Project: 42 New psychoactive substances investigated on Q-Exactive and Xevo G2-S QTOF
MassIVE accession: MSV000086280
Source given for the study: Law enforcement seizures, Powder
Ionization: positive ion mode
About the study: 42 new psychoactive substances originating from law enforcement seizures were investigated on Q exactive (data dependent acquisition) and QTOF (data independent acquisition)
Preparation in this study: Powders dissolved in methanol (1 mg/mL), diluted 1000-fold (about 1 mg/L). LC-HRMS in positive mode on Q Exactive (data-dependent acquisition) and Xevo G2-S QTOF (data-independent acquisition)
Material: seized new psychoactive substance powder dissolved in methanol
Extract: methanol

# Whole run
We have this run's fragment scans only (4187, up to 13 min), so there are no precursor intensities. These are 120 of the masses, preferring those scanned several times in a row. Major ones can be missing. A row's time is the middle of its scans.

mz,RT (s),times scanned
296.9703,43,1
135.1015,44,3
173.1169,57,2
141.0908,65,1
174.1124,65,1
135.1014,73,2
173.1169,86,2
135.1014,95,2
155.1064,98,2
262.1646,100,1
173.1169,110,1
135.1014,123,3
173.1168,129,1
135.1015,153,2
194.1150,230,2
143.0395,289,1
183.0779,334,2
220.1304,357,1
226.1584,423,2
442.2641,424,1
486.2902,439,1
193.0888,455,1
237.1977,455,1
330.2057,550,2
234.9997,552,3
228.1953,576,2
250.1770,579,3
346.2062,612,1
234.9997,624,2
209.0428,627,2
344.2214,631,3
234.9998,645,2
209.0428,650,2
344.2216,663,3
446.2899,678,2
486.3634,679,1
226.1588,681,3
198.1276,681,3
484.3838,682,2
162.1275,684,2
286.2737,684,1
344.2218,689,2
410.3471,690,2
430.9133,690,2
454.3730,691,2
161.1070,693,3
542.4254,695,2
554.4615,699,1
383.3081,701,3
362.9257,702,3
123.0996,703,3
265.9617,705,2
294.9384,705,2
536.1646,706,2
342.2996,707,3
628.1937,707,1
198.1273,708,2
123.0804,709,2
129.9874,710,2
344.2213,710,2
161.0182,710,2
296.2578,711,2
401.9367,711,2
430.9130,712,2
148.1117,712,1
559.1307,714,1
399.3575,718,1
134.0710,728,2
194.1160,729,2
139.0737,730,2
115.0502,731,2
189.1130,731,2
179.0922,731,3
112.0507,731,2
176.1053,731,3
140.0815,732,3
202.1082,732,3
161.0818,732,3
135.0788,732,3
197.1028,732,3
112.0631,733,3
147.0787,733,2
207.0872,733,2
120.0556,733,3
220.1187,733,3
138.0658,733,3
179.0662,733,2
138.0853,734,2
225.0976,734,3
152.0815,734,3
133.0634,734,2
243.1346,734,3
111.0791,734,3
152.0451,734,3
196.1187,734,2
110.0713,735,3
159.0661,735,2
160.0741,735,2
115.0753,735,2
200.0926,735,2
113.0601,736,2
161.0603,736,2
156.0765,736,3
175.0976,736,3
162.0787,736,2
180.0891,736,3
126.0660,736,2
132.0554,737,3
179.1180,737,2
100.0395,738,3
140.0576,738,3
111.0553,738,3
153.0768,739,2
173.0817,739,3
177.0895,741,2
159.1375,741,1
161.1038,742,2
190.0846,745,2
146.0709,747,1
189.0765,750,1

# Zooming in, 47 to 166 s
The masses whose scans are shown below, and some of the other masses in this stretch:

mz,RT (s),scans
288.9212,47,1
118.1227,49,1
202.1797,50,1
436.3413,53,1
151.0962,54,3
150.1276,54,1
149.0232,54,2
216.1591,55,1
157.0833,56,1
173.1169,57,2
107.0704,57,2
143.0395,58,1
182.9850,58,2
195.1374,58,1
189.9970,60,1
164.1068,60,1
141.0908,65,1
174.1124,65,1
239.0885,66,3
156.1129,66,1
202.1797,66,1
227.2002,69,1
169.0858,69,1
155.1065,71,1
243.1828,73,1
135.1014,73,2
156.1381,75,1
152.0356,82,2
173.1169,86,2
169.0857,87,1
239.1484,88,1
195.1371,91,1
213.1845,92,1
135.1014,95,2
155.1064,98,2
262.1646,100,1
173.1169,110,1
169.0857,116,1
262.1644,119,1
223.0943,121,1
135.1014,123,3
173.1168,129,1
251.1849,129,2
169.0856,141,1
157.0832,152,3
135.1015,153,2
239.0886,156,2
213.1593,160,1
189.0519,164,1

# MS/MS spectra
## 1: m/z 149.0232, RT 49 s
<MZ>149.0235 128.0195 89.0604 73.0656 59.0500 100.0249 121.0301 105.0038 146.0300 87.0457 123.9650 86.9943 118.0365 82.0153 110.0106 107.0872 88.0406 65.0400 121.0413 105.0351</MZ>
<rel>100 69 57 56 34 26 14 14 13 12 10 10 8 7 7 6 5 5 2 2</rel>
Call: Ion formula probably C8H5O3+. May be an in-source fragment. Much of the strong signal is not assigned to this ion.

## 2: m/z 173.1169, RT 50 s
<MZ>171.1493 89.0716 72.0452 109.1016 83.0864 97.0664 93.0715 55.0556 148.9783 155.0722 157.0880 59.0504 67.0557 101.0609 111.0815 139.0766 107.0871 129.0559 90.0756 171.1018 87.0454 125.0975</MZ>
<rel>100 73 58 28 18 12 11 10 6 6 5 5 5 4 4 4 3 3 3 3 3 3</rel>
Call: Ion formula probably C9H17O3+. This ion alone may not settle the call.

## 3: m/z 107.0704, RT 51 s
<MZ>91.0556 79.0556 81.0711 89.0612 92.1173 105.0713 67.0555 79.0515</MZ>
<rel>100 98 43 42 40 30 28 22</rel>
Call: Ion formula probably C4H11O3+.

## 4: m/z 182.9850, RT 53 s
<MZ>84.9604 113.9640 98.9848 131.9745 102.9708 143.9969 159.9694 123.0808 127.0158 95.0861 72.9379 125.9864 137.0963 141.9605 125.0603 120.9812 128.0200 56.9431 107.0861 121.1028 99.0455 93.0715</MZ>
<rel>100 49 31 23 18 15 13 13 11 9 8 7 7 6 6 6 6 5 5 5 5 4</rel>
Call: Likely inorganic or metal-containing ion. This scan alone may not settle the call.

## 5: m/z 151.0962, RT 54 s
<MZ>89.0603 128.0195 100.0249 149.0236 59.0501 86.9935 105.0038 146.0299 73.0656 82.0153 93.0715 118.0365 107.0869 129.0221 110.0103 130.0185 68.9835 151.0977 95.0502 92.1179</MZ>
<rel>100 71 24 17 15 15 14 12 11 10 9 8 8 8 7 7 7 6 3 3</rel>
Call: Tentatively Triethylene glycol, OCCOCCOCCO or a related isomer (C6H14O4, [M+H]+).

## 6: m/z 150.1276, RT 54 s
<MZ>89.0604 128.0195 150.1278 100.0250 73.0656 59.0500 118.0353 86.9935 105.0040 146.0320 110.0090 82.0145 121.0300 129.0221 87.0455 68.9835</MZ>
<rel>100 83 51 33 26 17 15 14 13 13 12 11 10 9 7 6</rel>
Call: Ion formula probably C10H16N+. The call may need more than this one scan. Much of the strong signal is not assigned to this ion.

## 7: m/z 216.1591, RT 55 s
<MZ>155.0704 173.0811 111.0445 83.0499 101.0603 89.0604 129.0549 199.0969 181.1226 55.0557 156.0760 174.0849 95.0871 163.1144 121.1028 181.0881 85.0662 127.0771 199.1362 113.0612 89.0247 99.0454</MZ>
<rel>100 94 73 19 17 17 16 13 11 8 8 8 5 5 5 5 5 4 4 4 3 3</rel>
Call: C11H22NO3+; most likely C11H18O3 as [M+NH4]+. No structure assigned.

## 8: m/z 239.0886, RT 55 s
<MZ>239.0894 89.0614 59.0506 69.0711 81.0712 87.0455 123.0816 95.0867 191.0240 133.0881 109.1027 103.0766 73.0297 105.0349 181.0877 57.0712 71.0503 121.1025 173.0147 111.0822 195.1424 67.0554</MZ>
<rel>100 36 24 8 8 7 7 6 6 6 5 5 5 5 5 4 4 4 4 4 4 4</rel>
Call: The ion is C10H16NaO5+. This ion alone may not settle the call.

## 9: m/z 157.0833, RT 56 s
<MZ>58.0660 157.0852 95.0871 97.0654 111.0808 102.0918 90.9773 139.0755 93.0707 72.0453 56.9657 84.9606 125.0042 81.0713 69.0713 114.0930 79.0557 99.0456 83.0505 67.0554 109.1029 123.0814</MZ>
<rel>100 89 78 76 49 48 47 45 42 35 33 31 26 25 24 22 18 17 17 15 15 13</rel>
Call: The ion is C6H14NaO3+. This ion alone may not settle the call. Much of the strong signal is not assigned to this ion.

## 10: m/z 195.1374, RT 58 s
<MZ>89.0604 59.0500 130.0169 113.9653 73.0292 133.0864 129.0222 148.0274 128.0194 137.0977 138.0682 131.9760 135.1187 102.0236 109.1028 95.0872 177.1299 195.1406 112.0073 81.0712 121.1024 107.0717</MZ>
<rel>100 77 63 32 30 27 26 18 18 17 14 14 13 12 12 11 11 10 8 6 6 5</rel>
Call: C12H19O2+; most likely C12H18O2 as [M+H]+. No structure assigned.

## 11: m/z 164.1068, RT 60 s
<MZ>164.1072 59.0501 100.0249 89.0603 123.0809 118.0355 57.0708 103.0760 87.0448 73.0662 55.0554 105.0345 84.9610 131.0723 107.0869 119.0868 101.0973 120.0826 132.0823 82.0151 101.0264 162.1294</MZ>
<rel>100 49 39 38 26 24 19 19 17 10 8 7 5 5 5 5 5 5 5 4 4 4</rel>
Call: Ion formula probably C10H14NO+.

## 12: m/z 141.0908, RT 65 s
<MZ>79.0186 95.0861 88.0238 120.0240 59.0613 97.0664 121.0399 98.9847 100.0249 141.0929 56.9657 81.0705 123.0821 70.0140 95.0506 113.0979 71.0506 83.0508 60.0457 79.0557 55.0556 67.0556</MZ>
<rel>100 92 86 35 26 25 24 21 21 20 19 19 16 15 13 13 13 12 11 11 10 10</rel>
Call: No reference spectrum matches. No confident formula. Neutral losses: CH2O2 to 95.0861, C2H4O2 to 81.0705. Small ions: 95.0861 C7H11+, 81.0705 C6H9+.

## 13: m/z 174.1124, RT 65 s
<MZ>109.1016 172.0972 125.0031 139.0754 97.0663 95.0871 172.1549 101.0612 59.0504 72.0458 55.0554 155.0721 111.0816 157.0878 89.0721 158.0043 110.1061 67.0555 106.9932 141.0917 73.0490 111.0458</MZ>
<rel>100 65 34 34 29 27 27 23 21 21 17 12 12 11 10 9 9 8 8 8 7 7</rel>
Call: C8H16NO3+; most likely C8H12O3 as [M+NH4]+. No structure assigned.

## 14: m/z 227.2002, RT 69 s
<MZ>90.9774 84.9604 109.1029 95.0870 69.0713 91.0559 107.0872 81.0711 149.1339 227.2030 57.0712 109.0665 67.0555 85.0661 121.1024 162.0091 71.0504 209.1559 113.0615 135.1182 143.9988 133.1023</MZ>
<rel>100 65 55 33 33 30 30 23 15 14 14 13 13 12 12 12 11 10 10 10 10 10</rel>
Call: C14H27O2+; most likely C14H26O2 as [M+H]+. No structure assigned. Much of the strong signal is not assigned to this ion.

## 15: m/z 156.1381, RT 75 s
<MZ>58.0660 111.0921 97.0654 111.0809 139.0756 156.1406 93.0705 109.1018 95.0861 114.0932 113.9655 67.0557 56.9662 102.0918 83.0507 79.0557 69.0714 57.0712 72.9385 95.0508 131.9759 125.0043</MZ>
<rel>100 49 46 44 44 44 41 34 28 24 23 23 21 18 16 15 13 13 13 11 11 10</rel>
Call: The ion is C9H18NO+.
Annotated peaks:
93.0705: C7H9+
95.0861: C7H11+ loss of C2H7NO
97.0654: C6H9O+ loss of C3H9N
109.1018: C8H13+ loss of CH5NO
111.0809: C7H11O+ loss of C2H7N
156.1406: C9H18NO+ precursor

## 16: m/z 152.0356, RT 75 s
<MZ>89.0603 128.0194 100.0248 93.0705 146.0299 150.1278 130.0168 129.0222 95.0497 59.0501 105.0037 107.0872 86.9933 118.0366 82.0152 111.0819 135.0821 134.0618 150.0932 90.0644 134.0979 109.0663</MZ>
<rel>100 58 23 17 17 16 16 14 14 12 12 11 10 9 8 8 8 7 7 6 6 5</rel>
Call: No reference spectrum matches. No confident formula. Small ions: 89.0603 C4H9O2+.

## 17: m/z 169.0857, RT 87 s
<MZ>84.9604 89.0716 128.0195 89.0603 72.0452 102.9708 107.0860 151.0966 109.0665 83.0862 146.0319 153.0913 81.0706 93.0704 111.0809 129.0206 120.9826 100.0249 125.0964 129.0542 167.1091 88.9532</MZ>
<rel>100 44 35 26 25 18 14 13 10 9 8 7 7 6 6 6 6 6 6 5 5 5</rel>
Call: C9H13O3+; most likely C9H12O3 as [M+H]+. No structure assigned. Much of the strong signal is not assigned to this ion.

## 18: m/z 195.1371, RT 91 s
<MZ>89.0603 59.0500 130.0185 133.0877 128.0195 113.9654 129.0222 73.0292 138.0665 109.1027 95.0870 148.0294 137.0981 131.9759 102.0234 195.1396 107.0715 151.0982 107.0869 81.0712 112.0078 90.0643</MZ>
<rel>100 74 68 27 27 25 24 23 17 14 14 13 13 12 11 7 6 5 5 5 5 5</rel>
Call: C12H19O2+; most likely C12H18O2 as [M+H]+. No structure assigned.

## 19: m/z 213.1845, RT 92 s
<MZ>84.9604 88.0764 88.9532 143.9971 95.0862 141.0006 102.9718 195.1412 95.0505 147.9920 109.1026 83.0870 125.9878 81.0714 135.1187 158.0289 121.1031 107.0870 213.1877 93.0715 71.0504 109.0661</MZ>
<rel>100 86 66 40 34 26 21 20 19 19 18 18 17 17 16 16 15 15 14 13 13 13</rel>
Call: Ion formula probably C13H25O2+. Much of the strong signal is not assigned to this ion.

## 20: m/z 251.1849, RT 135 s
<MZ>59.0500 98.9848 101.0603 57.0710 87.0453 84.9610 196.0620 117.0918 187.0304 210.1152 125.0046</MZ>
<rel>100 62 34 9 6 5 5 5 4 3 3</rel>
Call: C12H27O5+; most likely C12H26O5 as [M+H]+. No structure assigned. Likely class: Organooxygen compounds.
Annotated peaks:
57.0710: C4H9+ loss of C8H18O5
59.0500: C3H7O+ loss of C9H20O4
101.0603: C5H9O2+
117.0918: C6H13O2+ loss of C6H14O3
Ranked candidates for C12H26O5 [M+H]+:
Tetrapropylene glycol, CC(O)COC(C)COC(C)COC(C)CO (0.22)
CC(O)COC(C)COCC(C)OCC(C)O (0.04)
other (0.74)

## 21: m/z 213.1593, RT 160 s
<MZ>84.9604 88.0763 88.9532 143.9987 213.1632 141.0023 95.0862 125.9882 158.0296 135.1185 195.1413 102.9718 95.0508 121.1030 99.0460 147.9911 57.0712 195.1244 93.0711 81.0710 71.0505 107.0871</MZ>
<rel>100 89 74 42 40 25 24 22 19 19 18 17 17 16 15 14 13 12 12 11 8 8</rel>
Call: Ion formula probably C11H21N2O2+. The call may need more than this one scan. Much of the strong signal is not assigned to this ion.

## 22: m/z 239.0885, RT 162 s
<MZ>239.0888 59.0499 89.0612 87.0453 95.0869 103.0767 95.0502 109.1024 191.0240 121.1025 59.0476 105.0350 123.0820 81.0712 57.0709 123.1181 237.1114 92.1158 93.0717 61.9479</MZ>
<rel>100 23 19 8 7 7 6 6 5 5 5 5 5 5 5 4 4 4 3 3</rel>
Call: The ion is C10H16NaO5+. This ion alone may not settle the call.

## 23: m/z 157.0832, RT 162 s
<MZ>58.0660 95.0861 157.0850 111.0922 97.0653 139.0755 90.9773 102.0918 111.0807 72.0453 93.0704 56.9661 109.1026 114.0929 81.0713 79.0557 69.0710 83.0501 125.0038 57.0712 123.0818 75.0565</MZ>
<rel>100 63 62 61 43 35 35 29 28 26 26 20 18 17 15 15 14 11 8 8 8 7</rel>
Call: Ion formula probably C6H14NaO3+. The call may need more than this one scan. Much of the strong signal is not assigned to this ion.

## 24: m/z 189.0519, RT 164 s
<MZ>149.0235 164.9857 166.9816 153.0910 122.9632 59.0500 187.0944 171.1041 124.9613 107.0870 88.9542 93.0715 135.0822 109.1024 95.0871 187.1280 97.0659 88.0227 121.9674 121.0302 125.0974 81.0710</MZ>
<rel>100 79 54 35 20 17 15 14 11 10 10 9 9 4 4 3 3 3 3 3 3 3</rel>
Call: The ion is C6H14KO4+. This ion alone may not settle the call. Much of the strong signal is not assigned to this ion.

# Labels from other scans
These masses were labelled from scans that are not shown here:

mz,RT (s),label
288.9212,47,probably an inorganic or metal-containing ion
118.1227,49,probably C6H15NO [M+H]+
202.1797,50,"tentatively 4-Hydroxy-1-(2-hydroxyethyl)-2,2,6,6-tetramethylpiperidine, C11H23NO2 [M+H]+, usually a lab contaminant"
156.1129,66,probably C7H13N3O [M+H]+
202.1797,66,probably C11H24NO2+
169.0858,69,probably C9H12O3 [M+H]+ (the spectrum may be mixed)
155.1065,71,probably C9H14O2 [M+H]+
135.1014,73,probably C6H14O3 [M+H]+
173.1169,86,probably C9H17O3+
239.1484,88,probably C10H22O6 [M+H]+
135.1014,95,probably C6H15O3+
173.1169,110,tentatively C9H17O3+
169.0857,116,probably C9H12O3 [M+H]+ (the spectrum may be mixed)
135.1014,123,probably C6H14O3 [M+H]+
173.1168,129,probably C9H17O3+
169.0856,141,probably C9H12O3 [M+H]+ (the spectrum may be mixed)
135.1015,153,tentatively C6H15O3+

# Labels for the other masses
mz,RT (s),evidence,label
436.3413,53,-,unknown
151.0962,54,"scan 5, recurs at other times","tentatively Triethylene glycol or an isomer, C6H14O4 [M+H]+, usually a lab contaminant (perhaps background, or a peak's tail)"
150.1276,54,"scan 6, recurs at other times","tentatively C10H16N+ (the spectrum may be mixed) (perhaps background, or a peak's tail)"
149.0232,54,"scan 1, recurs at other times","tentatively C8H5O3+ (the spectrum may be mixed) (perhaps background, or a peak's tail)"
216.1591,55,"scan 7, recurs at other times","probably C11H18O3 [M+NH4]+ (perhaps background, or a peak's tail)"
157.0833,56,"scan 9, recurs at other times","probably C6H14NaO3+ (the spectrum may be mixed) (perhaps background, or a peak's tail)"
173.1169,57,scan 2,tentatively C9H17O3+
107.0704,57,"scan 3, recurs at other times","tentatively C4H11O3+ (perhaps background, or a peak's tail)"
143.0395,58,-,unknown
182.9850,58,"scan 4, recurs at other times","probably an inorganic or metal-containing ion (perhaps background, or a peak's tail)"
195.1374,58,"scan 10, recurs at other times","probably C12H18O2 [M+H]+ (perhaps background, or a peak's tail)"
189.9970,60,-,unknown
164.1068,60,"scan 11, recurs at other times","tentatively C10H14NO+ (perhaps background, or a peak's tail)"
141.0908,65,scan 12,unknown
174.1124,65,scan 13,probably C8H12O3 [M+NH4]+
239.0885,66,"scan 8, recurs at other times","probably C10H16NaO5+ (perhaps background, or a peak's tail)"
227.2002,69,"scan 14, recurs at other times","probably C14H26O2 [M+H]+ (the spectrum may be mixed) (perhaps background, or a peak's tail)"
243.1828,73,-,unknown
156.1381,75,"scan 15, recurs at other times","C9H18NO+ (perhaps background, or a peak's tail)"
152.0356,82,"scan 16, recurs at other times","unknown (perhaps background, or a peak's tail)"
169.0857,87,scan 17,probably C9H12O3 [M+H]+ (the spectrum may be mixed)
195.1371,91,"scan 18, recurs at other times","probably C12H18O2 [M+H]+ (perhaps background, or a peak's tail)"
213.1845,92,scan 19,tentatively C13H25O2+ (the spectrum may be mixed)
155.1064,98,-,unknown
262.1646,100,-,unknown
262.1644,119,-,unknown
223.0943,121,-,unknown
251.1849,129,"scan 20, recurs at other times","probably C12H26O5 [M+H]+ (perhaps background, or a peak's tail)"
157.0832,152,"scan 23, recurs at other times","tentatively C6H14NaO3+ (the spectrum may be mixed) (perhaps background, or a peak's tail)"
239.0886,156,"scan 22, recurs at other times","probably C10H16NaO5+ (perhaps background, or a peak's tail)"
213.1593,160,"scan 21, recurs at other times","tentatively C11H21N2O2+ (the spectrum may be mixed) (perhaps background, or a peak's tail)"
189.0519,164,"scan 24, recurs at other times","probably C6H14KO4+ (the spectrum may be mixed) (perhaps background, or a peak's tail)"